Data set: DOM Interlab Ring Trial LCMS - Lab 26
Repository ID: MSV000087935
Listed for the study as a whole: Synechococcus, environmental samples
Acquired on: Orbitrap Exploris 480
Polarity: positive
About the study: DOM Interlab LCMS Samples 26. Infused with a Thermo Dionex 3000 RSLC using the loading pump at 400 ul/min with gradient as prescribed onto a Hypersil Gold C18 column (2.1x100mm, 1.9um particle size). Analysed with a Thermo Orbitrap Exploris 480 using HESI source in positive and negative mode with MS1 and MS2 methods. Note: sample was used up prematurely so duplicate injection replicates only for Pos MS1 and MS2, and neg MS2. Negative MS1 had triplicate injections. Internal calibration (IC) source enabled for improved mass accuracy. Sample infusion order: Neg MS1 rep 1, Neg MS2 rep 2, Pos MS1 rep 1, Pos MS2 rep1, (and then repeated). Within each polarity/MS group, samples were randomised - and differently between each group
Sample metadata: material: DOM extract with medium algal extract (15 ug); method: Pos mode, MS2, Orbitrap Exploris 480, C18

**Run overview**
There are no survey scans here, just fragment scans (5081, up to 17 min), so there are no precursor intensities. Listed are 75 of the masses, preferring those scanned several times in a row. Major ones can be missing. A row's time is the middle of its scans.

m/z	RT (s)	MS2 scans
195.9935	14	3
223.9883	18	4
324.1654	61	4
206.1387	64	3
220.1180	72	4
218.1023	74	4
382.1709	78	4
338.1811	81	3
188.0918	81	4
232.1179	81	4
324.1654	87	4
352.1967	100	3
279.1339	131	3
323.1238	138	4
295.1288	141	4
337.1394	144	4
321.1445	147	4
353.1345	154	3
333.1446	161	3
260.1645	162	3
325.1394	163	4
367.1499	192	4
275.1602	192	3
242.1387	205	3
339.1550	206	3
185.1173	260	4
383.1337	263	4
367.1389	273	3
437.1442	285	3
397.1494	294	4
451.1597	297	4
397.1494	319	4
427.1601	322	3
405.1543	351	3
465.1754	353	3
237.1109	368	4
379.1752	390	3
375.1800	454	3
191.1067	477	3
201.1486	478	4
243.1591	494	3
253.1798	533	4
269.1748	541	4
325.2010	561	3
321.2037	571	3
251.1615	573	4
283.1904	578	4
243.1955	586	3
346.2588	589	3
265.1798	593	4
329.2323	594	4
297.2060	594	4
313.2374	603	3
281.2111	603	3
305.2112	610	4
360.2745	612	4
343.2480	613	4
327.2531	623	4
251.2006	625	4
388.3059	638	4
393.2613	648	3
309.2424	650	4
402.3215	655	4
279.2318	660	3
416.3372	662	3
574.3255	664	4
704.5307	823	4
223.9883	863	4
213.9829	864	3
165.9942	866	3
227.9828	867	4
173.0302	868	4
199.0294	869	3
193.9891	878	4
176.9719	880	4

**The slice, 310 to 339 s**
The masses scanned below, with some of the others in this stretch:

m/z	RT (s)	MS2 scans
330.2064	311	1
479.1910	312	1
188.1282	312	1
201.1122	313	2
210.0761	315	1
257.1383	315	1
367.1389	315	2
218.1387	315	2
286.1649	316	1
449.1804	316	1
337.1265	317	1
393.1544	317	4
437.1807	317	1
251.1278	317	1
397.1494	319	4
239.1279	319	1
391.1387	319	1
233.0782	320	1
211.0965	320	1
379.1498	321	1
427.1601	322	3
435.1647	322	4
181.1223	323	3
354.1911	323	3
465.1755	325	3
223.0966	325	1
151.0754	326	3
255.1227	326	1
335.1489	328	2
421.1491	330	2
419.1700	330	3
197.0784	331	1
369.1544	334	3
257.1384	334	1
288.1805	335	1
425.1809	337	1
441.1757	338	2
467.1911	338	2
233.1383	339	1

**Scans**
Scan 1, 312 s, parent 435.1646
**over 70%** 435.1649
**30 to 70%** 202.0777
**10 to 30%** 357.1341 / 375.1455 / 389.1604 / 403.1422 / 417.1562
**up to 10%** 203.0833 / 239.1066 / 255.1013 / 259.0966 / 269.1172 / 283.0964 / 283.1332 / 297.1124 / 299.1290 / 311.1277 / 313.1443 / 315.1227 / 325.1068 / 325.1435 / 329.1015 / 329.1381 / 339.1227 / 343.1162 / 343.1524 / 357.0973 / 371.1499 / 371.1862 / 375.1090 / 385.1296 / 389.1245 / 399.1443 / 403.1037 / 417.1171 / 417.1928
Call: The ion is C22H27O9+. Confidence 0.98.
Assigned peaks:
- 239.1066 C16H15O2+
- 255.1013 C16H15O3+
- 259.0966 C15H15O4+
- 269.1172 C17H17O3+
- 283.0964 C17H15O4+
- 283.1332 C18H19O3+
- 297.1124 C18H17O4+
- 311.1277 C19H19O4+
- 313.1443 C19H21O4+
- 315.1227 C18H19O5+
- 325.1068 C19H17O5+
- 325.1435 C20H21O4+
- 329.1015 C18H17O6+
- 329.1381 C19H21O5+
- 339.1227 C20H19O5+
- 357.0973 C19H17O7+
- 357.1341 C20H21O6+ loss of C2H6O3
- 371.1499 C21H23O6+ loss of CH2O2 + H2O
- 389.1604 C21H25O7+ loss of CH2O2
- 399.1443 C22H23O7+ loss of 2 H2O
- 435.1649 precursor

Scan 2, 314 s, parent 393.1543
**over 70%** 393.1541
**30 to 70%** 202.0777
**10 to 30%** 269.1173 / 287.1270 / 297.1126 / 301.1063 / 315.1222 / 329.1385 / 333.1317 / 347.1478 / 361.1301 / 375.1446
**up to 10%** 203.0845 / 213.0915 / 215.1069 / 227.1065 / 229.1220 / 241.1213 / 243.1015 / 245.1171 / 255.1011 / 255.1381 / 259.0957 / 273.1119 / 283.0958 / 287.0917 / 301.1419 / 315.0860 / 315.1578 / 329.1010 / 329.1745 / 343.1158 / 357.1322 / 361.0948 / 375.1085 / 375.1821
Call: The ion is C20H25O8+. Confidence 1.00.
Assigned peaks:
- 213.0915 C14H13O2+
- 215.1069 C14H15O2+
- 227.1065 C15H15O2+
- 229.1220 C15H17O2+
- 243.1015 C15H15O3+
- 245.1171 C15H17O3+
- 255.1011 C16H15O3+
- 255.1381 C17H19O2+
- 259.0957 C15H15O4+
- 269.1173 C17H17O3+
- 273.1119 C16H17O4+
- 283.0958 C17H15O4+
- 287.0917 C16H15O5+
- 287.1270 C17H19O4+
- 297.1126 C18H17O4+
- 301.1063 C17H17O5+ loss of C3H8O3
- 315.0860 C17H15O6+
- 315.1222 C18H19O5+ loss of C2H6O3
- 329.1010 C18H17O6+
- 329.1385 C19H21O5+ loss of CH2O2 + H2O
- 357.1322 C20H21O6+ loss of 2 H2O
- 375.1446 C20H23O7+ loss of H2O
- 393.1541 precursor

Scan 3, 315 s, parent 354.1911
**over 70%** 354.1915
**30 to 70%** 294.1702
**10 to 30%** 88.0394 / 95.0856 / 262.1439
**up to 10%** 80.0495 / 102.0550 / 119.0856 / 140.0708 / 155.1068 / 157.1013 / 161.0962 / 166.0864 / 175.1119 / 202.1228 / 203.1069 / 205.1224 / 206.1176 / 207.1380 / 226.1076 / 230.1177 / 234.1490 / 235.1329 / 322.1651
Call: Ion C18H28NO6+, likely [M+H]+ of C18H27NO6; structure open. Confidence 0.97.
Assigned peaks:
- 80.0495 C5H6N+
- 88.0394 C3H6NO2+
- 95.0856 C7H11+
- 102.0550 C4H8NO2+
- 119.0856 C9H11+
- 140.0708 C7H10NO2+
- 155.1068 C9H15O2+
- 157.1013 C12H13+
- 161.0962 C11H13O+
- 166.0864 C9H12NO2+
- 175.1119 C12H15O+
- 202.1228 C13H16NO+
- 203.1069 C13H15O2+
- 205.1224 C13H17O2+
- 206.1176 C12H16NO2+
- 207.1380 C13H19O2+
- 226.1076 C11H16NO4+
- 234.1490 C14H20NO2+
- 235.1329 C14H19O3+
- 262.1439 C15H20NO3+ loss of C3H8O3
- 294.1702 C16H24NO4+ loss of C2H4O2
- 322.1651 C17H24NO5+ loss of CH4O
- 354.1915 precursor
Ranked candidates for C18H27NO6 [M+H]+:
- COC(=O)CC1C(C(C)=CC=CC(C)C(=O)OC)CNC1C(=O)OC (in silico) (14%)
- none of these (86%)

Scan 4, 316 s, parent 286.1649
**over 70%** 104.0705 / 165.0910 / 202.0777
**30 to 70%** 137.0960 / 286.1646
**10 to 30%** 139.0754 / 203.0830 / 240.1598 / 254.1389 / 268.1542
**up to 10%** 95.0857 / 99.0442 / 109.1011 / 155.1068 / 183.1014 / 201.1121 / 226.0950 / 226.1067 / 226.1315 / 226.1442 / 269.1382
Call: The ion is C14H24NO5+. Confidence 0.99.
Assigned peaks:
- 95.0857 C7H11+
- 99.0442 C5H7O2+
- 104.0705 C4H10NO2+
- 109.1011 C8H13+
- 137.0960 C9H13O+
- 139.0754 C8H11O2+
- 155.1068 C9H15O2+
- 165.0910 C10H13O2+
- 183.1014 C10H15O3+
- 201.1121 C10H17O4+ loss of C4H7NO
- 226.1067 C11H16NO4+ loss of C3H8O
- 226.1442 C12H20NO3+ loss of C2H4O2
- 240.1598 C13H22NO3+ loss of CH2O2
- 254.1389 C13H20NO4+ loss of CH4O
- 268.1542 C14H22NO4+ loss of H2O
- 269.1382 C14H21O5+ loss of NH3
- 286.1646 precursor

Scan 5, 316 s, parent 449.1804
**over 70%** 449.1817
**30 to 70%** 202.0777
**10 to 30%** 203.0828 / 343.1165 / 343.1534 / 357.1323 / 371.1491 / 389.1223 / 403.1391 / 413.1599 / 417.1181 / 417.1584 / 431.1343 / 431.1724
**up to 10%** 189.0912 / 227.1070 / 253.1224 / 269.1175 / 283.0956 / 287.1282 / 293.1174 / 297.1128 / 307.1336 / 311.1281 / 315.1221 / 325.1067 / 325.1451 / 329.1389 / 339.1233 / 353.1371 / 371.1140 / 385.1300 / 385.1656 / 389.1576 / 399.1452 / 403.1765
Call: The ion is C23H29O9+. Confidence 0.97.
Assigned peaks:
- 189.0912 C12H13O2+
- 227.1070 C15H15O2+
- 253.1224 C17H17O2+
- 269.1175 C17H17O3+
- 283.0956 C17H15O4+
- 287.1282 C17H19O4+
- 297.1128 C18H17O4+
- 307.1336 C20H19O3+
- 311.1281 C19H19O4+
- 315.1221 C18H19O5+
- 329.1389 C19H21O5+
- 339.1233 C20H19O5+
- 343.1534 C20H23O5+
- 357.1323 C20H21O6+ loss of C3H8O3
- 371.1491 C21H23O6+ loss of C2H6O3
- 385.1656 C22H25O6+ loss of CH2O2 + H2O
- 389.1223 C20H21O8+ loss of C3H8O
- 403.1391 C21H23O8+ loss of C2H6O
- 413.1599 C23H25O7+ loss of 2 H2O
- 449.1817 precursor

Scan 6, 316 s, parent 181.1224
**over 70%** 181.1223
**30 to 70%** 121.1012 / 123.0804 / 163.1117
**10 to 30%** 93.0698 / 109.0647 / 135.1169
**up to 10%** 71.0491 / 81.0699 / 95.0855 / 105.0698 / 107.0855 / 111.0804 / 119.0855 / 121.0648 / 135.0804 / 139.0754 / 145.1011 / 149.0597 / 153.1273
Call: The ion is C11H17O2+. Confidence 1.00.
Assigned peaks:
- 71.0491 C4H7O+
- 81.0699 C6H9+
- 93.0698 C7H9+ loss of C4H8O2
- 95.0855 C7H11+ loss of C4H6O2
- 105.0698 C8H9+ loss of C3H8O2
- 107.0855 C8H11+ loss of C3H6O2
- 109.0647 C7H9O+ loss of C4H8O
- 111.0804 C7H11O+ loss of C4H6O
- 119.0855 C9H11+ loss of C2H6O2
- 121.0648 C8H9O+ loss of C3H8O
- 121.1012 C9H13+ loss of C2H4O2
- 123.0804 C8H11O+ loss of C3H6O
- 135.0804 C9H11O+ loss of C2H6O
- 135.1169 C10H15+ loss of CH2O2
- 139.0754 C8H11O2+ loss of C3H6
- 145.1011 C11H13+ loss of 2 H2O
- 153.1273 C10H17O+ loss of CO
- 163.1117 C11H15O+ loss of H2O
- 181.1223 precursor

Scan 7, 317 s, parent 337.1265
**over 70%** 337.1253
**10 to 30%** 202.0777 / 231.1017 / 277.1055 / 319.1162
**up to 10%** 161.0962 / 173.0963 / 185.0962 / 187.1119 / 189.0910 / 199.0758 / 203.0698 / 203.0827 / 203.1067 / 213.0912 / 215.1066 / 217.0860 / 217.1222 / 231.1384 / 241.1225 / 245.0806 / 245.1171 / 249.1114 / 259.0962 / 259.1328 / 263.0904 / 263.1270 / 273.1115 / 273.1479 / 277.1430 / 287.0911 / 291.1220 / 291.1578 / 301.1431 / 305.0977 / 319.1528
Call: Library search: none. Formula: undetermined. Neutral losses: H2O to 319.1162, CH2O2 to 291.1220, C2H4O2 to 277.1055, CH2O2 + H2O to 273.1115.

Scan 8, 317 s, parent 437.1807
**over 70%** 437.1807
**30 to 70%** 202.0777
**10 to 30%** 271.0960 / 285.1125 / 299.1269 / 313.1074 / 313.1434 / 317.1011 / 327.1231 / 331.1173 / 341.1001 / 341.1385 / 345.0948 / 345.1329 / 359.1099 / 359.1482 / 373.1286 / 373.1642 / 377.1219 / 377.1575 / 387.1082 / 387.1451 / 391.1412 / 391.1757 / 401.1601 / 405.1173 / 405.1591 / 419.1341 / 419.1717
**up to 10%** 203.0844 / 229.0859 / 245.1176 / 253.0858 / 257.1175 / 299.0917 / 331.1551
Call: Ion C22H29O9+, likely [M+H]+ of C22H28O9; structure open. Confidence 0.71.
Assigned peaks:
- 229.0859 C14H13O3+
- 245.1176 C15H17O3+
- 257.1175 C16H17O3+
- 271.0960 C16H15O4+
- 285.1125 C17H17O4+
- 299.1269 C18H19O4+
- 313.1434 C19H21O4+
- 317.1011 C17H17O6+
- 327.1231 C19H19O5+
- 331.1173 C18H19O6+
- 341.1385 C20H21O5+
- 345.1329 C19H21O6+ loss of C3H8O3
- 359.1482 C20H23O6+ loss of C2H6O3
- 373.1286 C20H21O7+
- 373.1642 C21H25O6+ loss of CH2O2 + H2O
- 391.1757 C21H27O7+ loss of CH2O2
- 401.1601 C22H25O7+ loss of 2 H2O
- 437.1807 precursor

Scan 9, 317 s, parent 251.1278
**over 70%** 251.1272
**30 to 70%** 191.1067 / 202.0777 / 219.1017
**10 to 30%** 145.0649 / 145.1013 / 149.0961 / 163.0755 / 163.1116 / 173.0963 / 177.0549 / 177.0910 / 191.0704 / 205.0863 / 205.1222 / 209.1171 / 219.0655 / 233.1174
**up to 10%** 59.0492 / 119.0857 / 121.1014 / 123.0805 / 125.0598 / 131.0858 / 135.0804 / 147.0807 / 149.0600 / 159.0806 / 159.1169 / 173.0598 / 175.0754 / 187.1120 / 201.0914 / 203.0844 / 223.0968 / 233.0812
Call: The ion is C14H19O4+. Confidence 1.00.
Assigned peaks:
- 59.0492 C3H7O+
- 119.0857 C9H11+
- 121.1014 C9H13+
- 123.0805 C8H11O+
- 125.0598 C7H9O2+
- 131.0858 C10H11+
- 135.0804 C9H11O+
- 145.0649 C10H9O+
- 145.1013 C11H13+
- 147.0807 C10H11O+
- 149.0600 C9H9O2+
- 149.0961 C10H13O+
- 159.0806 C11H11O+ loss of C3H8O3
- 159.1169 C12H15+ loss of C2H4O4
- 163.0755 C10H11O2+ loss of C4H8O2
- 163.1116 C11H15O+ loss of C3H4O3
- 173.0598 C11H9O2+
- 173.0963 C12H13O+ loss of C2H6O3
- 175.0754 C11H11O2+ loss of C3H8O2
- 177.0549 C10H9O3+ loss of C4H10O
- 177.0910 C11H13O2+ loss of C3H6O2
- 187.1120 C13H15O+ loss of CH2O2 + H2O
- 191.0704 C11H11O3+ loss of C3H8O
- 191.1067 C12H15O2+ loss of C2H4O2
- 201.0914 C13H13O2+
- 205.0863 C12H13O3+ loss of C2H6O
- 205.1222 C13H17O2+ loss of CH2O2
- 209.1171 C12H17O3+ loss of C2H2O
- 219.1017 C13H15O3+ loss of CH4O
- 223.0968 C12H15O4+ loss of C2H4
- 233.1174 C14H17O3+ loss of H2O
- 251.1272 precursor

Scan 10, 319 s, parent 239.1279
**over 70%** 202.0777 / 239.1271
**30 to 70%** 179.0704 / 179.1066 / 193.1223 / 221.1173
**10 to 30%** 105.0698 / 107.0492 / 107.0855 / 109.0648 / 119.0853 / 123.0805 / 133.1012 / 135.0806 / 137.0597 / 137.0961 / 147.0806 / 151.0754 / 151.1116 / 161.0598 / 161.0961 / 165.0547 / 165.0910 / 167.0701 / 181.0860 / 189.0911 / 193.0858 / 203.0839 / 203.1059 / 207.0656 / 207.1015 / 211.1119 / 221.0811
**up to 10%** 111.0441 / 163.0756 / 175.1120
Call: Ion C13H19O4+, likely [M+H]+ of C13H18O4; structure open. Confidence 0.83.
Assigned peaks:
- 105.0698 C8H9+
- 107.0492 C7H7O+
- 107.0855 C8H11+
- 109.0648 C7H9O+
- 111.0441 C6H7O2+
- 119.0853 C9H11+
- 123.0805 C8H11O+
- 133.1012 C10H13+
- 135.0806 C9H11O+
- 137.0597 C8H9O2+
- 137.0961 C9H13O+
- 147.0806 C10H11O+ loss of C3H8O3
- 151.0754 C9H11O2+ loss of C4H8O2
- 151.1116 C10H15O+ loss of C3H4O3
- 161.0598 C10H9O2+
- 161.0961 C11H13O+ loss of C2H6O3
- 163.0756 C10H11O2+ loss of C3H8O2
- 165.0547 C9H9O3+ loss of C4H10O
- 165.0910 C10H13O2+ loss of C3H6O2
- 167.0701 C9H11O3+ loss of C4H8O
- 175.1120 C12H15O+ loss of CH2O2 + H2O
- 179.0704 C10H11O3+ loss of C3H8O
- 179.1066 C11H15O2+ loss of C2H4O2
- 181.0860 C10H13O3+ loss of C3H6O
- 189.0911 C12H13O2+
- 193.0858 C11H13O3+ loss of C2H6O
- 193.1223 C12H17O2+ loss of CH2O2
- 203.1059 C13H15O2+ loss of 2 H2O
- 207.1015 C12H15O3+ loss of CH4O
- 221.1173 C13H17O3+ loss of H2O
- 239.1271 precursor

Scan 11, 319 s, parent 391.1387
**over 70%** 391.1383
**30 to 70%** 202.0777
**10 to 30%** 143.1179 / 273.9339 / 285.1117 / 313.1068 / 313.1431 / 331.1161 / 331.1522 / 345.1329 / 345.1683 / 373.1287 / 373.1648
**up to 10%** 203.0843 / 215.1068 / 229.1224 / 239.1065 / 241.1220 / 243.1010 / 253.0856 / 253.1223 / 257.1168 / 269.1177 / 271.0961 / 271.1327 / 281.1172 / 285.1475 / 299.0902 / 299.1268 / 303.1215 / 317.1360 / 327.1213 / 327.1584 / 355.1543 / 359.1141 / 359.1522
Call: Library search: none. Formula: undetermined. Neutral losses: H2O to 373.1287, CH2O2 to 345.1329, C6H8O6 to 215.1068. By mass alone: 143.1179 C7H15N2O+.

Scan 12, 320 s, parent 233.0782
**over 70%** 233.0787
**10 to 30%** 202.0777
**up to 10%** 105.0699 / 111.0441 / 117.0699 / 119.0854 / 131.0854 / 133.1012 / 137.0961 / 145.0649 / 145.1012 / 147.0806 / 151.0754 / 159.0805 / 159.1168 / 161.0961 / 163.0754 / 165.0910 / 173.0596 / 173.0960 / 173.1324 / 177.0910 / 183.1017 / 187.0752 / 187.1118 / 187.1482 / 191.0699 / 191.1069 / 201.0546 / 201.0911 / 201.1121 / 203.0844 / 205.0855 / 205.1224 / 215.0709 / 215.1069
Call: The ion is C11H14NaO4+. Another ion of the same compound would help confirm this.

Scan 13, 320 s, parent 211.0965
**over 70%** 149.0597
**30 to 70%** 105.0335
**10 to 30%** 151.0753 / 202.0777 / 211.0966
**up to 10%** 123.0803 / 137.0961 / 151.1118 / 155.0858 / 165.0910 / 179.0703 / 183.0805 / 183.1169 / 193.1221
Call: Tentatively 2-(2-Hydroxyethoxy)ethyl benzoate, O=C(OCCOCCO)c1ccccc1 (C11H14O4, [M+H]+). Confidence 0.53. Likely class: Benzene and substituted derivatives.
Assigned peaks:
- 105.0335 C7H5O+
- 123.0803 C8H11O+ loss of C3H4O3
- 137.0961 C9H13O+ loss of C2H2O3
- 149.0597 C9H9O2+ loss of C2H6O2
- 151.0753 C9H11O2+ loss of C2H4O2
- 165.0910 C10H13O2+ loss of CH2O2
- 179.0703 C10H11O3+ loss of CH4O
- 211.0966 precursor
Ranked candidates for C11H14O4 [M+H]+:
- 2-(2-Hydroxyethoxy)ethyl benzoate, O=C(OCCOCCO)c1ccccc1 (53%)
- none of these (47%)

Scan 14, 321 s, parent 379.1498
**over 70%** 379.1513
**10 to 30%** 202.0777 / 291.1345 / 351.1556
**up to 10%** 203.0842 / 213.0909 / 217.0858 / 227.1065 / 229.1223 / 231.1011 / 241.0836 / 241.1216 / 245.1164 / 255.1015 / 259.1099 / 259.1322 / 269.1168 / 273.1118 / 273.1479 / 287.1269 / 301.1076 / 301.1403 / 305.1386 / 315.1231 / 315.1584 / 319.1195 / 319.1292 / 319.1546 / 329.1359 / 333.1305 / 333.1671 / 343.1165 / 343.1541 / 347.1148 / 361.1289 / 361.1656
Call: Ion formula probably C18H23N2O7+. This spectrum alone may not be enough to confirm it. Confidence 0.70.
Assigned peaks:
- 213.0909 C14H13O2+
- 217.0858 C13H13O3+
- 227.1065 C15H15O2+
- 229.1223 C15H17O2+
- 231.1011 C14H15O3+
- 241.1216 C16H17O2+
- 245.1164 C15H17O3+
- 255.1015 C16H15O3+
- 259.1322 C16H19O3+
- 269.1168 C17H17O3+
- 273.1118 C16H17O4+
- 273.1479 C17H21O3+
- 287.1269 C17H19O4+ loss of CH4N2O3
- 291.1345 C15H19N2O4+ loss of C3H4O3
- 301.1076 C17H17O5+ loss of CH6N2O2
- 305.1386 C17H21O5+ loss of CH2N2O2
- 319.1292 C16H19N2O5+ loss of C2H4O2
- 351.1556 C17H23N2O6+ loss of CO
- 379.1513 precursor

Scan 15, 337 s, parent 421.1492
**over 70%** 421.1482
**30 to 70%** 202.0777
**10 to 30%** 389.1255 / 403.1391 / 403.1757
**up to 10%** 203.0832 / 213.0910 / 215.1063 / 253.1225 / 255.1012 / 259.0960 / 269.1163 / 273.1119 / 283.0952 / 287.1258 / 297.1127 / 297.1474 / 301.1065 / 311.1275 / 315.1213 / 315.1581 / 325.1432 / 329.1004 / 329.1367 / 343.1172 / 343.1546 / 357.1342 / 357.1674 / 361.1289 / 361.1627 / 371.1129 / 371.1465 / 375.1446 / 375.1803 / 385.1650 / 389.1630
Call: Ion C21H25O9+, likely [M+H]+ of C21H24O9; structure open. Confidence 0.82.
Assigned peaks:
- 213.0910 C14H13O2+
- 215.1063 C14H15O2+
- 253.1225 C17H17O2+
- 255.1012 C16H15O3+
- 259.0960 C15H15O4+
- 269.1163 C17H17O3+
- 273.1119 C16H17O4+
- 297.1127 C18H17O4+
- 301.1065 C17H17O5+
- 311.1275 C19H19O4+
- 325.1432 C20H21O4+ loss of CH4O5
- 343.1172 C19H19O6+ loss of C2H6O3
- 343.1546 C20H23O5+ loss of CH2O4
- 357.1342 C20H21O6+ loss of CH2O2 + H2O
- 361.1289 C19H21O7+ loss of C2H4O2
- 371.1129 C20H19O7+
- 375.1446 C20H23O7+ loss of CH2O2
- 403.1391 C21H23O8+ loss of H2O
- 421.1482 precursor

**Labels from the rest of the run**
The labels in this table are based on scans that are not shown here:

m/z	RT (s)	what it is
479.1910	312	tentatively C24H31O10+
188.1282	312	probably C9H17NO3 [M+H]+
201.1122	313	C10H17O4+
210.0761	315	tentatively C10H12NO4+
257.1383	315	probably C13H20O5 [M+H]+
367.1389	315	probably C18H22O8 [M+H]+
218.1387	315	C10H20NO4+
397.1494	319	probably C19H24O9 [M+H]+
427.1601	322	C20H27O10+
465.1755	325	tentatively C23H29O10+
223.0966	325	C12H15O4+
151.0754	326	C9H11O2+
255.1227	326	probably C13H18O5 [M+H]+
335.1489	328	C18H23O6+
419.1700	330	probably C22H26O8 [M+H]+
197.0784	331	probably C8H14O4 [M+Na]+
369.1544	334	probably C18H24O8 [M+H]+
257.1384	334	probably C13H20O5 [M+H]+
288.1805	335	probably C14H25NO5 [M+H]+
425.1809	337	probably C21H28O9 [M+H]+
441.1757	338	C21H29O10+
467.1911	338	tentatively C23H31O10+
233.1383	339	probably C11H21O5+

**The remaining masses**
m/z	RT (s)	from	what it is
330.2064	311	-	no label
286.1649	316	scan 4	C14H24NO5+
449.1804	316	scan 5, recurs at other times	C23H29O9+ (perhaps background, or a peak's tail)
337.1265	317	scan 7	no label
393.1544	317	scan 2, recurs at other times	C20H25O8+ (perhaps background, or a peak's tail)
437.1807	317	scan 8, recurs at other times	probably C22H28O9 [M+H]+ (perhaps background, or a peak's tail)
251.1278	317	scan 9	C14H19O4+
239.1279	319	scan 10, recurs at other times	probably C13H18O4 [M+H]+ (perhaps background, or a peak's tail)
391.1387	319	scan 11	no label
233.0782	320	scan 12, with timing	probably [M+Na]+ of the molecule that gives 211.0965 (tentatively 2-(2-Hydroxyethoxy)ethyl benzoate), usually a lab contaminant
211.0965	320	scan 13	tentatively 2-(2-Hydroxyethoxy)ethyl benzoate, C11H14O4 [M+H]+, usually a lab contaminant
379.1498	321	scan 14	tentatively C18H23N2O7+
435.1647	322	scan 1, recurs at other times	C22H27O9+ (perhaps background, or a peak's tail)
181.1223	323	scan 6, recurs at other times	C11H17O2+ (perhaps background, or a peak's tail)
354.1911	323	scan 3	probably C18H27NO6 [M+H]+
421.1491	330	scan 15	probably C21H24O9 [M+H]+

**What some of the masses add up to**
- At 320 s, 2 masses probably come from one molecule, tentatively 2-(2-Hydroxyethoxy)ethyl benzoate (C11H14O4), usually a lab contaminant: 211.0965 [M+H]+ and 233.0782 [M+Na]+.